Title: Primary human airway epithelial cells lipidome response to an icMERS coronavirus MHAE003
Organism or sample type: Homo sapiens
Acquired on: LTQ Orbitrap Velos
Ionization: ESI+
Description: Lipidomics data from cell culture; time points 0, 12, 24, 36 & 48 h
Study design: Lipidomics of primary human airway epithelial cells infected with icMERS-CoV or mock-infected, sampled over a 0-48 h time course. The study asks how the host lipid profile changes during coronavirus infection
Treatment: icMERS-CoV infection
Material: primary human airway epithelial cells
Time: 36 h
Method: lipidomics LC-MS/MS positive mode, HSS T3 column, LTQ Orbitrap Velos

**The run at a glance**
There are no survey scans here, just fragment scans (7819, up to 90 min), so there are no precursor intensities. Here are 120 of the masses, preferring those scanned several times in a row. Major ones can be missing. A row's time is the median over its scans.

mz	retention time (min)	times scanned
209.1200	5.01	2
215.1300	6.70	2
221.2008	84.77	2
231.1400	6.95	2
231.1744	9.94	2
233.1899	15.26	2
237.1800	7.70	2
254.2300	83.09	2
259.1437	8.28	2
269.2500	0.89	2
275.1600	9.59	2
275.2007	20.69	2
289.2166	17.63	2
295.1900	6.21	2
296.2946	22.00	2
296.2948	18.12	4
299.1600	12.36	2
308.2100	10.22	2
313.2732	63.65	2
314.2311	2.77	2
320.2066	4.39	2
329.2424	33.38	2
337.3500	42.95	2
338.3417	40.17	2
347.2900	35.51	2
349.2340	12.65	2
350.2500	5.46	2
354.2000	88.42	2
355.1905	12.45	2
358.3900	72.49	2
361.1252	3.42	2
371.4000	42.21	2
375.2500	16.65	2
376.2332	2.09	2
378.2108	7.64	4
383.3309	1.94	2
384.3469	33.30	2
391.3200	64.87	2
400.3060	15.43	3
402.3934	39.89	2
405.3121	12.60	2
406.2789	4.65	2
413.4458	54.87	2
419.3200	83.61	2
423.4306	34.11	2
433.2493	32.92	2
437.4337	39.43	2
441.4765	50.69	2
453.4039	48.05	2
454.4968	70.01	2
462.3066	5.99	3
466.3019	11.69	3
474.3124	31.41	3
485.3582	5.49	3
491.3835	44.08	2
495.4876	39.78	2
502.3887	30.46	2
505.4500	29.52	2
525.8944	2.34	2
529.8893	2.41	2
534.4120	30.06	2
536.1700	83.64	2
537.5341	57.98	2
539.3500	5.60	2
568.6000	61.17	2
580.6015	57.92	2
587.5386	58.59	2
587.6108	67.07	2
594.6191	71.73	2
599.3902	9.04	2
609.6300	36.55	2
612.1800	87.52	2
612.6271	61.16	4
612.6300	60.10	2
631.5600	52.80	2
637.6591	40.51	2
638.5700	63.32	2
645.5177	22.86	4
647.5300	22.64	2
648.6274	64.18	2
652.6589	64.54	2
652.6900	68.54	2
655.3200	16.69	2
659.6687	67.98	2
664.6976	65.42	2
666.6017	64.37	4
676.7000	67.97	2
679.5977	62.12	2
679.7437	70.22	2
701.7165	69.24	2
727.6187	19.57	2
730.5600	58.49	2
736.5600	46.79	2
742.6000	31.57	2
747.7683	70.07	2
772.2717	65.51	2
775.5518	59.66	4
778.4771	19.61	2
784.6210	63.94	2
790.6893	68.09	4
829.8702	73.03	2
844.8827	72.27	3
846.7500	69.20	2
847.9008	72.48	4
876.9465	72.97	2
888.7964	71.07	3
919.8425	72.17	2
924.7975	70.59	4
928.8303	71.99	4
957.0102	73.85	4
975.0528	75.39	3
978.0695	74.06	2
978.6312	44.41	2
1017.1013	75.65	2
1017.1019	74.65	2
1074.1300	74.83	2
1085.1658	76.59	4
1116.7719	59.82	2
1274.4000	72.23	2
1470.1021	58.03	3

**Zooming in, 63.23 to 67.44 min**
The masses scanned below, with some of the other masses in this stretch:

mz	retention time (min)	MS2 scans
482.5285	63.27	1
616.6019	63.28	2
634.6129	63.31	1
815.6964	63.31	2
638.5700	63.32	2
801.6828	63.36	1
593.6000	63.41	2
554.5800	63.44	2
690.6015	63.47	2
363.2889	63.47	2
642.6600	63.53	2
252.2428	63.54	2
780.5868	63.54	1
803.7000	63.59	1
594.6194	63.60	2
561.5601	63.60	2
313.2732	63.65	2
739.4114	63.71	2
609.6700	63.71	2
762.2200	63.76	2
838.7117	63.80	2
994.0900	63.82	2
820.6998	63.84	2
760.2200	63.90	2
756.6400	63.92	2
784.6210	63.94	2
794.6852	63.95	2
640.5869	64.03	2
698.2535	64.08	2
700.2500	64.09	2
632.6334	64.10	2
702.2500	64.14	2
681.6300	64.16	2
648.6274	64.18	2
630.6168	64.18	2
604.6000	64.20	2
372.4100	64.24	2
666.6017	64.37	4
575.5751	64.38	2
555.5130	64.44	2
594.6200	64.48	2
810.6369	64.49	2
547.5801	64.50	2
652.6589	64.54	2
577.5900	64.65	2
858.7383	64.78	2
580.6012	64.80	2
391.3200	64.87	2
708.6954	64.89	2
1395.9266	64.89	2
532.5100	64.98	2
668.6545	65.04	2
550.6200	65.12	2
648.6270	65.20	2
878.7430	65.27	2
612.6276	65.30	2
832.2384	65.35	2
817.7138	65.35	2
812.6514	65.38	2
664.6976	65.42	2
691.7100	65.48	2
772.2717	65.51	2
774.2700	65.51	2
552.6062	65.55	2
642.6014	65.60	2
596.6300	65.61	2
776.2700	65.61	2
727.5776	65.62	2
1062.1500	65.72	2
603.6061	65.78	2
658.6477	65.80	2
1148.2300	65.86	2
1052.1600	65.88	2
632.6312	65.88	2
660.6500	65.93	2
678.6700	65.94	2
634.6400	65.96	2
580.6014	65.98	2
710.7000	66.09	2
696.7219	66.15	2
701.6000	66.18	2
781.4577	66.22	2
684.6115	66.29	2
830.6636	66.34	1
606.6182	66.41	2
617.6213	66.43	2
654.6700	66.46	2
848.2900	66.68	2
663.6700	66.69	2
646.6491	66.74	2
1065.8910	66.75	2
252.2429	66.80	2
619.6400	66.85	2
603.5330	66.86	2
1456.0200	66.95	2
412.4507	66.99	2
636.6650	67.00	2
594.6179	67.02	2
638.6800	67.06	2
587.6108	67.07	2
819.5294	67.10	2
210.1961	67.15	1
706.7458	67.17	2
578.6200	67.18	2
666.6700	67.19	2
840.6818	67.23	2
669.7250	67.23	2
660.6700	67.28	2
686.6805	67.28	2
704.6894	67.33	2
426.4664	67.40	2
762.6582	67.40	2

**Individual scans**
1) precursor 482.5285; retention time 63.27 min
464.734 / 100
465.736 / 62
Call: Ion formula C32H68NO+; adduct and structure open. A better scan would help confirm this.

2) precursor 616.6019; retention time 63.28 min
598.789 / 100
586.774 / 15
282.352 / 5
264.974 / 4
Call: Ion formula C41H78NO2+; adduct and structure open. A better scan would help confirm this. Much of the strong signal is not assigned to this ion.

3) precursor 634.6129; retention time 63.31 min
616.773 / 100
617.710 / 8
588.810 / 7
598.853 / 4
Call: Ion formula C41H80NO3+; adduct and structure open. A better scan would help confirm this.

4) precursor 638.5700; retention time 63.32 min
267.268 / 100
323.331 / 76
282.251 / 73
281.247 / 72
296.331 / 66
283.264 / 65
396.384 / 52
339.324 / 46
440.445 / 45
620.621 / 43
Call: Best ion formula, uncertain: C39H76NO5+. Estimated probability 0.78.
Peaks: 267.268 C18H35O+; 281.247 C18H33O2+; 283.264 C18H35O2+; 296.331 C20H42N+; 323.331 C22H43O+; 339.324 C22H43O2+; 396.384 C25H50NO2+; 440.445 C28H58NO2+

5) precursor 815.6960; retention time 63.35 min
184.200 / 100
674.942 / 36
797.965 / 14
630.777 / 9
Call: Best ion formula, uncertain: C47H96N2O6P+. A better scan would help confirm this. Much of the strong signal is not assigned to this ion.

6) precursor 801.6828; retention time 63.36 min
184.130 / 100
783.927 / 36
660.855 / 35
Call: Best ion formula, uncertain: C46H94N2O6P+. Much of the strong signal is not assigned to this ion.

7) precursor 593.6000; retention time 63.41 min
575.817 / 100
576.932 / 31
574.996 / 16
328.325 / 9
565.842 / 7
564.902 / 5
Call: Ion formula C38H77N2O2+; adduct and structure open. A better scan would help confirm this.

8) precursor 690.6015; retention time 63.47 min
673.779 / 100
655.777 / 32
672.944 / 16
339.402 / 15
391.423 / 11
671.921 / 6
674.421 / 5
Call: Ion formula C43H80NO5+; adduct and structure open. A better scan would help confirm this. Much of the strong signal is not assigned to this ion.

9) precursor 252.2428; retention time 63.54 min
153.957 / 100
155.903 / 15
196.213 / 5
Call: Ion formula C15H30N3+; adduct and structure open. A better scan would help confirm this. Much of the strong signal is not assigned to this ion.

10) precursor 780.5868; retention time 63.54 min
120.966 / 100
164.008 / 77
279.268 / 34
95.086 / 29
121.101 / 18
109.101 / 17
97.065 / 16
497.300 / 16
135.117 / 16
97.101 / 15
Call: Small ions: 135.117 C10H15+, 121.101 C9H13+, 109.101 C8H13+, 97.101 C7H13+, 95.086 C7H11+.

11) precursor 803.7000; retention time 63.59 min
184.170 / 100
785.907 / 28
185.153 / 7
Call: Likely formula C46H95N2O6P ([M+H]+, ion C46H96N2O6P+). A better scan would help confirm this. Estimated probability 0.76.
Peaks: 184.170 C11H22NO+; 185.153 C11H21O2+

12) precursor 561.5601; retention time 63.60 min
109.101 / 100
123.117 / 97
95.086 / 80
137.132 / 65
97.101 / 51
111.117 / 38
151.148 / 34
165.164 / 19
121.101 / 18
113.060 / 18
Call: Best ion formula, uncertain: C38H73O2+. Estimated probability 0.78.
Peaks: 95.086 C7H11+; 97.101 C7H13+; 109.101 C8H13+; 111.117 C8H15+; 113.060 C6H9O2+; 121.101 C9H13+; 123.117 C9H15+; 137.132 C10H17+; 151.148 C11H19+; 165.164 C12H21+

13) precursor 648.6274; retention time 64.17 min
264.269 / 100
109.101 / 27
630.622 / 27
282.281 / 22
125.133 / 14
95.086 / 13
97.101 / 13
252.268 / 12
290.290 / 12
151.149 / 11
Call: ceramide; Cer 18:1;O2/24:1; C42H81NO3; [M+H]+.
Peaks: 95.086 C7H11+; 97.101 C7H13+; 109.101 C8H13+; 125.133 C9H17+; 151.149 C11H19+; 252.268 C17H34N+; 264.269 C18H34N+; 282.281 C18H36NO+; 630.622 C42H80NO2+

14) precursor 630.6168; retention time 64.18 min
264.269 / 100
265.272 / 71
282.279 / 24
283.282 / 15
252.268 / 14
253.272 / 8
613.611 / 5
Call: Appears at about the same time as scan 13, and the two masses fit one molecule, C42H81NO3, as [M+H]+ there and [M+H-H2O]+ here. The ion is then C42H80NO2+.
Peaks: 252.268 C17H34N+; 264.269 C18H34N+; 282.279 C18H36NO+

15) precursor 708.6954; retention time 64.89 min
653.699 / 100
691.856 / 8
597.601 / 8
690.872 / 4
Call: Tentative formulas, best first: C49H90NO+, score 0.40.

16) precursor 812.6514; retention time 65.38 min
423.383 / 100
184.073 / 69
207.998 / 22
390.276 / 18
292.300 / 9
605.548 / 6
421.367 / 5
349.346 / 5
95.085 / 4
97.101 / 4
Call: Ion formula C47H91NO7P+; adduct and structure open. Estimated probability 0.97. Likely class: Glycerophospholipids.
Peaks: 95.085 C7H11+; 97.101 C7H13+; 184.073 C5H15NO4P+; 292.300 C20H38N+; 349.346 C24H45O+; 421.367 C27H49O3+; 423.383 C27H51O3+; 605.548 C39H73O4+

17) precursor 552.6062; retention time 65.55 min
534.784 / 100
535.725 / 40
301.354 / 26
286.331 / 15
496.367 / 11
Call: Best ion formula, uncertain: C37H78NO+.

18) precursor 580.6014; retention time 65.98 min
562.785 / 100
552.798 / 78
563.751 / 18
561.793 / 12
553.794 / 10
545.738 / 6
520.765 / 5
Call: Ion formula C38H78NO2+; adduct and structure open. A better scan would help confirm this.

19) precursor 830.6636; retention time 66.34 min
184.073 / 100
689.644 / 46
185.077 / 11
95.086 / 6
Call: Ion formula C47H93NO8P+; adduct and structure open. Estimated probability 0.97.
Peaks: 95.086 C7H11+; 184.073 C5H15NO4P+; 689.644 C45H85O4+

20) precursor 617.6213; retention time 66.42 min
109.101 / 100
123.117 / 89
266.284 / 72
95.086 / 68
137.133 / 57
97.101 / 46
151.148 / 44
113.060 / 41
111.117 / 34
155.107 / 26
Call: Small ions: 151.148 C11H19+, 137.133 C10H17+, 123.117 C9H15+, 111.117 C8H15+, 109.101 C8H13+, 97.101 C7H13+, 95.086 C7H11+.

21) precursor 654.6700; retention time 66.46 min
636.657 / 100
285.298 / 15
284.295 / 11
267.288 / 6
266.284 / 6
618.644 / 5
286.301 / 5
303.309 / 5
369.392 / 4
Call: Likely inorganic or metal-containing ion. A better scan would help confirm this. Estimated probability 0.78.

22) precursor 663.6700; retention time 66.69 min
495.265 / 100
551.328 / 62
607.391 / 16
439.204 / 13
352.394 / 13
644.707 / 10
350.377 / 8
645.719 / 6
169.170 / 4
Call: Likely inorganic or metal-containing ion. A better scan would help confirm this. Estimated probability 0.75.

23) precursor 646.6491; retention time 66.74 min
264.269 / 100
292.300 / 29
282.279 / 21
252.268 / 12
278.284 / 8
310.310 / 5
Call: [M+H-H2O]+ of Cer 18:1;O2/25:0, C43H85NO3 (rule-based lipid annotation).
Peaks: 252.268 C17H34N+; 264.269 C18H34N+; 278.284 C19H36N+; 282.279 C18H36NO+; 292.300 C20H38N+; 310.310 C20H40NO+

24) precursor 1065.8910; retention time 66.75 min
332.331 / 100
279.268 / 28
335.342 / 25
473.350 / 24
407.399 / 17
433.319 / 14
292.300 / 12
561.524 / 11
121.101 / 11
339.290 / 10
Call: Small ions: 121.101 C9H13+.

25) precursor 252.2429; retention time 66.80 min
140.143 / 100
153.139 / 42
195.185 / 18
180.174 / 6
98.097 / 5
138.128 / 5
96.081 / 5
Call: Likely formula C15H29N3 ([M+H]+, ion C15H30N3+). Estimated probability 0.98.
Peaks: 96.081 C6H10N+; 98.097 C6H12N+; 138.128 C9H16N+; 140.143 C9H18N+; 153.139 C9H17N2+; 180.174 C12H22N+; 195.185 C12H23N2+

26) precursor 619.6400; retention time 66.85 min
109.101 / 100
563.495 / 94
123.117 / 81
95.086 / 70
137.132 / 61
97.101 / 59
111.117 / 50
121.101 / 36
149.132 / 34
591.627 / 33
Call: Likely formula C42H82O2 ([M+H]+, ion C42H83O2+). Estimated probability 0.85.
Peaks: 95.086 C7H11+; 97.101 C7H13+; 109.101 C8H13+; 111.117 C8H15+; 121.101 C9H13+; 123.117 C9H15+; 137.132 C10H17+; 149.132 C11H17+

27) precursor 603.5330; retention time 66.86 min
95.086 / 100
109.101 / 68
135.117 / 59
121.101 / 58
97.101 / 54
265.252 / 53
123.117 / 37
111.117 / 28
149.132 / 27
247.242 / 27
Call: Likely formula C39H72O5 ([M+H-H2O]+, ion C39H71O4+). Estimated probability 0.96.
Peaks: 95.086 C7H11+; 97.101 C7H13+; 109.101 C8H13+; 111.117 C8H15+; 121.101 C9H13+; 123.117 C9H15+; 135.117 C10H15+; 149.132 C11H17+; 247.242 C18H31+; 265.252 C18H33O+

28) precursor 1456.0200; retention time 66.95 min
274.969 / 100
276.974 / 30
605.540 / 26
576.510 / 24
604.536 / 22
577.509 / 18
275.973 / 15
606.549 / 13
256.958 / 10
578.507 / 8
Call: Best ion formula, uncertain: C81H149O17P2+. Another ion of the same compound would help confirm this.

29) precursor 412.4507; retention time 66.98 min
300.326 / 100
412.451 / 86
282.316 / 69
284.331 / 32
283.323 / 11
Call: Likely formula C27H58NO ([M]+, ion C27H58NO+). Estimated probability 0.92. Likely class: Organonitrogen compounds.
Peaks: 282.316 C19H40N+; 284.331 C19H42N+; 300.326 C19H42NO+; 412.451 precursor

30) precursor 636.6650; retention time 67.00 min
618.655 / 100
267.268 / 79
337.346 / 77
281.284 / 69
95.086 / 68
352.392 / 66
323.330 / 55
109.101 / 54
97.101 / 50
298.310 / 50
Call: Likely formula C42H85NO2 ([M+H]+, ion C42H86NO2+). A better scan would help confirm this. Estimated probability 0.74.
Peaks: 95.086 C7H11+; 97.101 C7H13+; 109.101 C8H13+; 267.268 C18H35O+; 281.284 C19H37O+; 298.310 C19H40NO+; 323.330 C22H43O+; 337.346 C23H45O+; 352.392 C24H50N+; 618.655 C42H84NO+

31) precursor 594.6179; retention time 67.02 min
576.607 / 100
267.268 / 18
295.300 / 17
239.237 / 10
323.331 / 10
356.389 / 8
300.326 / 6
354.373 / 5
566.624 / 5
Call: Likely formula C39H79NO2 ([M+H]+, ion C39H80NO2+). Estimated probability 0.89.
Peaks: 239.237 C16H31O+; 267.268 C18H35O+; 295.300 C20H39O+; 300.326 C19H42NO+; 323.331 C22H43O+; 354.373 C23H48NO+; 356.389 C23H50NO+; 566.624 C38H80NO+; 576.607 C39H78NO+

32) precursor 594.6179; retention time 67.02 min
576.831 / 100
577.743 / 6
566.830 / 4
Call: Ion formula C39H80NO2+; adduct and structure open. A better scan would help confirm this. Much of the strong signal is not assigned to this ion.

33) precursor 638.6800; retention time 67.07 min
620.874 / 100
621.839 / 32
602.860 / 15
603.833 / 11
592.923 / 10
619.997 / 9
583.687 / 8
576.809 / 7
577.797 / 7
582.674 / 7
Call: Best ion formula, uncertain: C42H88NO2+. A better scan would help confirm this.

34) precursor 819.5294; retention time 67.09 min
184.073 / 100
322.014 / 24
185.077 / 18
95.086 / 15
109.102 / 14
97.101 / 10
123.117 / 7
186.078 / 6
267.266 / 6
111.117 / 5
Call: Small ions: 123.117 C9H15+, 111.117 C8H15+, 109.102 C8H13+, 97.101 C7H13+, 95.086 C7H11+.

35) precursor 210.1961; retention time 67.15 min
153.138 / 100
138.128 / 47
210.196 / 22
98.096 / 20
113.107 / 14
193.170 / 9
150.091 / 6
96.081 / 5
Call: Likely formula C12H23N3 ([M+H]+, ion C12H24N3+). Estimated probability 0.85.
Peaks: 96.081 C6H10N+; 98.096 C6H12N+; 113.107 C6H13N2+; 138.128 C9H16N+; 153.138 C9H17N2+; 193.170 C12H21N2+; 210.196 precursor

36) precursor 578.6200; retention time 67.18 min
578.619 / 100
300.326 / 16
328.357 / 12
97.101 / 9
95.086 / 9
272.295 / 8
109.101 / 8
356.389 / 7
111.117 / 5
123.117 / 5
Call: Small ions: 123.117 C9H15+, 111.117 C8H15+, 109.101 C8H13+, 97.101 C7H13+, 95.086 C7H11+. Tentative formulas, best first: C39H80NO+, score 0.15.

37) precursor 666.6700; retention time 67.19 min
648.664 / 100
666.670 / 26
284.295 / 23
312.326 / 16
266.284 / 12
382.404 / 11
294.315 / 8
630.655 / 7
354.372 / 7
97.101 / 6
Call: A weak lead: Cer 43:0;O2, C43H87NO3, [M+H]+. Estimated probability 0.52.
Peaks: 97.101 C7H13+; 266.284 C18H36N+; 284.295 C18H38NO+; 294.315 C20H40N+; 312.326 C20H42NO+; 354.372 C23H48NO+; 382.404 C25H52NO+; 630.655 C43H84NO+; 648.664 C43H86NO2+; 666.670 precursor

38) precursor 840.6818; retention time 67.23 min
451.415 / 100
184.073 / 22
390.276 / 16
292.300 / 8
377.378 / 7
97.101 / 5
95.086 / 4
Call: A weak lead: PE O-44:3, C49H94NO7P, [M+H]+. Estimated probability 0.56.
Peaks: 95.086 C7H11+; 97.101 C7H13+; 184.073 C5H15NO4P+; 292.300 C20H38N+; 377.378 C26H49O+; 451.415 C29H55O3+

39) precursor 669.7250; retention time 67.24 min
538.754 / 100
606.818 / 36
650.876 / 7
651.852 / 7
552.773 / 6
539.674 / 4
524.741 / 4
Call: Likely inorganic or metal-containing ion. A better scan would help confirm this. Estimated probability 0.73.

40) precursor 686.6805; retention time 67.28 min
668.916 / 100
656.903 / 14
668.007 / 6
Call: Best ion formula, uncertain: C46H88NO2+. Much of the strong signal is not assigned to this ion.

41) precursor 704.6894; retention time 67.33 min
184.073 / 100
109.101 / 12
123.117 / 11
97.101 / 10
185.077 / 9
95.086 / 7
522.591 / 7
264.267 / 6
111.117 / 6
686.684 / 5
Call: Small ions: 123.117 C9H15+, 111.117 C8H15+, 109.101 C8H13+, 97.101 C7H13+, 95.086 C7H11+.

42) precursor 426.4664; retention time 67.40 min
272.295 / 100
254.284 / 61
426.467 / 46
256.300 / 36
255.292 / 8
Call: Ion formula C28H60NO+; adduct and structure open. Estimated probability 0.99.
Peaks: 254.284 C17H36N+; 256.300 C17H38N+; 272.295 C17H38NO+; 426.467 precursor

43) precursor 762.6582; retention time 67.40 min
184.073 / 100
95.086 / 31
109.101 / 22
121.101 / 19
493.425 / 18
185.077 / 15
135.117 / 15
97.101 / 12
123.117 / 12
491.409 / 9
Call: Small ions: 135.117 C10H15+, 123.117 C9H15+, 121.101 C9H13+, 109.101 C8H13+, 97.101 C7H13+, 95.086 C7H11+.

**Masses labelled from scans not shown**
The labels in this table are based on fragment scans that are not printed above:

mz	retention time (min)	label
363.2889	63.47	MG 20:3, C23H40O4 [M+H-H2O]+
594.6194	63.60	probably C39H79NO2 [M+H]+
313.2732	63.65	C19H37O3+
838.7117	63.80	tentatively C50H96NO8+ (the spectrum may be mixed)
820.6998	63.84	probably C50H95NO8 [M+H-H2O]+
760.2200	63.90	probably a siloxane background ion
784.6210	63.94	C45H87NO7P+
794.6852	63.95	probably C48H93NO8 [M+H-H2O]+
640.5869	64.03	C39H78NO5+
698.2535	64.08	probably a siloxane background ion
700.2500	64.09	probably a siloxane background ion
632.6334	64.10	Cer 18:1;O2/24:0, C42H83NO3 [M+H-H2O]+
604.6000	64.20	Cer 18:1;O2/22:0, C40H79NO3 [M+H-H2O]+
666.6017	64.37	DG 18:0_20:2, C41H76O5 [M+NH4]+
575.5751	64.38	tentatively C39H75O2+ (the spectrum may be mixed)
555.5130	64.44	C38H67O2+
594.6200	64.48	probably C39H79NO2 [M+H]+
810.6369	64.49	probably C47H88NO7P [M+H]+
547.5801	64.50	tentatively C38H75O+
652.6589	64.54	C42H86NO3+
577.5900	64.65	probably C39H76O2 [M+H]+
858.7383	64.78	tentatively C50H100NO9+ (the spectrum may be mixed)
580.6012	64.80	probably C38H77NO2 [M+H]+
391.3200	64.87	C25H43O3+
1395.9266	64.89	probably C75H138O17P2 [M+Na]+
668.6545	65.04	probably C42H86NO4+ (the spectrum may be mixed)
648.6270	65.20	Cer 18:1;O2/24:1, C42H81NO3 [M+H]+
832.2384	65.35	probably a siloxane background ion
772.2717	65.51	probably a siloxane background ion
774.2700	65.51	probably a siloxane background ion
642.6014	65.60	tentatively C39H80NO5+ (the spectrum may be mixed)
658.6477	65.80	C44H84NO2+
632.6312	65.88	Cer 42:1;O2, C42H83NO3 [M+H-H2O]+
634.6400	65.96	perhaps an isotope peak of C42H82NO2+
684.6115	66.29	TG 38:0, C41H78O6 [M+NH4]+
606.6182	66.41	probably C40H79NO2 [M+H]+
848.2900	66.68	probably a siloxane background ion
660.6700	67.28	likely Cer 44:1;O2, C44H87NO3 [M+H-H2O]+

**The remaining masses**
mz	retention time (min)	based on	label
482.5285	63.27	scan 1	probably C32H68NO+
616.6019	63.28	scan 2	probably C41H78NO2+ (the spectrum may be mixed)
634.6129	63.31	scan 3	probably C41H80NO3+
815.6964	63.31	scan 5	tentatively C47H96N2O6P+ (the spectrum may be mixed)
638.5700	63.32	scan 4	tentatively C39H76NO5+
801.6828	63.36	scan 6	tentatively C46H94N2O6P+ (the spectrum may be mixed)
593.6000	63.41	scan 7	probably C38H77N2O2+
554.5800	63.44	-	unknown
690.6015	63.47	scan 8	probably C43H80NO5+ (the spectrum may be mixed)
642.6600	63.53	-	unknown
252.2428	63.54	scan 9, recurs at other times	probably C15H30N3+ (the spectrum may be mixed) (perhaps background, or a peak's tail)
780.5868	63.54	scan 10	unknown
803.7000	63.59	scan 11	probably C46H95N2O6P [M+H]+
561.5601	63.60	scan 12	tentatively C38H73O2+
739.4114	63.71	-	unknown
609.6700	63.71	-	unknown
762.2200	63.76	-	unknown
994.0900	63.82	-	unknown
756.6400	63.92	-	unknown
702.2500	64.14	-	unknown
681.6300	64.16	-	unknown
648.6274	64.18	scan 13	Cer 18:1;O2/24:1, C42H81NO3 [M+H]+
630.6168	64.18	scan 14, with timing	probably [M+H-H2O]+ of the molecule that gives 648.6274 (Cer 18:1;O2/24:1)
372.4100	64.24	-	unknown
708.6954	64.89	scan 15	unknown
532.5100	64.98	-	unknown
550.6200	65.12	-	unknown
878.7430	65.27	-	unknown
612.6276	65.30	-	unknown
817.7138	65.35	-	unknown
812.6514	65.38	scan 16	C47H91NO7P+
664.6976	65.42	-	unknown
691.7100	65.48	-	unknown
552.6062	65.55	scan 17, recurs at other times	tentatively C37H78NO+ (perhaps background, or a peak's tail)
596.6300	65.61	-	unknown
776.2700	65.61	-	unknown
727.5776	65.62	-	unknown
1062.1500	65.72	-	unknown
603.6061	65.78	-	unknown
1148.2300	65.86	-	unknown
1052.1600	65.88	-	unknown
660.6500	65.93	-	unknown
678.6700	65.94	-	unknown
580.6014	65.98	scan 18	probably C38H78NO2+
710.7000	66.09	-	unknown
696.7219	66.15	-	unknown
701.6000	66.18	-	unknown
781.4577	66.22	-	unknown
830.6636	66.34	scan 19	C47H93NO8P+
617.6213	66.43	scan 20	unknown
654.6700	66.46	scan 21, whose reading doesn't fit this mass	unknown
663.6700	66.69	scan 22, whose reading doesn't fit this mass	unknown
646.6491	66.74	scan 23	Cer 18:1;O2/25:0, C43H85NO3 [M+H-H2O]+
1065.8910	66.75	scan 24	unknown
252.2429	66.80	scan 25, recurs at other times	probably C15H29N3 [M+H]+ (perhaps background, or a peak's tail)
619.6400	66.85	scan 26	probably C42H82O2 [M+H]+
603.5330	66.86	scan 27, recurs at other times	probably C39H72O5 [M+H-H2O]+ (perhaps background, or a peak's tail)
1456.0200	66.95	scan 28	tentatively C81H149O17P2+
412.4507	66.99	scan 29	probably C27H58NO [M]+
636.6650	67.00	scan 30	probably C42H85NO2 [M+H]+
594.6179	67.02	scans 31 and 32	probably C39H79NO2 [M+H]+
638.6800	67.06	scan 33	tentatively C42H88NO2+
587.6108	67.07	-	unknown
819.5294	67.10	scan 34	unknown
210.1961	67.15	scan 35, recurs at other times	probably C12H23N3 [M+H]+ (perhaps background, or a peak's tail)
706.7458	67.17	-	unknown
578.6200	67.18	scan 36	unknown
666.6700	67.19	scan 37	tentatively Cer 43:0;O2, C43H87NO3 [M+H]+
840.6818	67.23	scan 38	tentatively PE O-44:3, C49H94NO7P [M+H]+
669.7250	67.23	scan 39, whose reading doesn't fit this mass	unknown
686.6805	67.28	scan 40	tentatively C46H88NO2+ (the spectrum may be mixed)
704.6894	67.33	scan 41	unknown
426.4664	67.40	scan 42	C28H60NO+
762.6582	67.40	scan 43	unknown

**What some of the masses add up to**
- At 64.18 min, 2 masses probably come from one molecule, Cer 18:1;O2/24:1 (C42H81NO3): 648.6274 [M+H]+ and 630.6168 [M+H-H2O]+.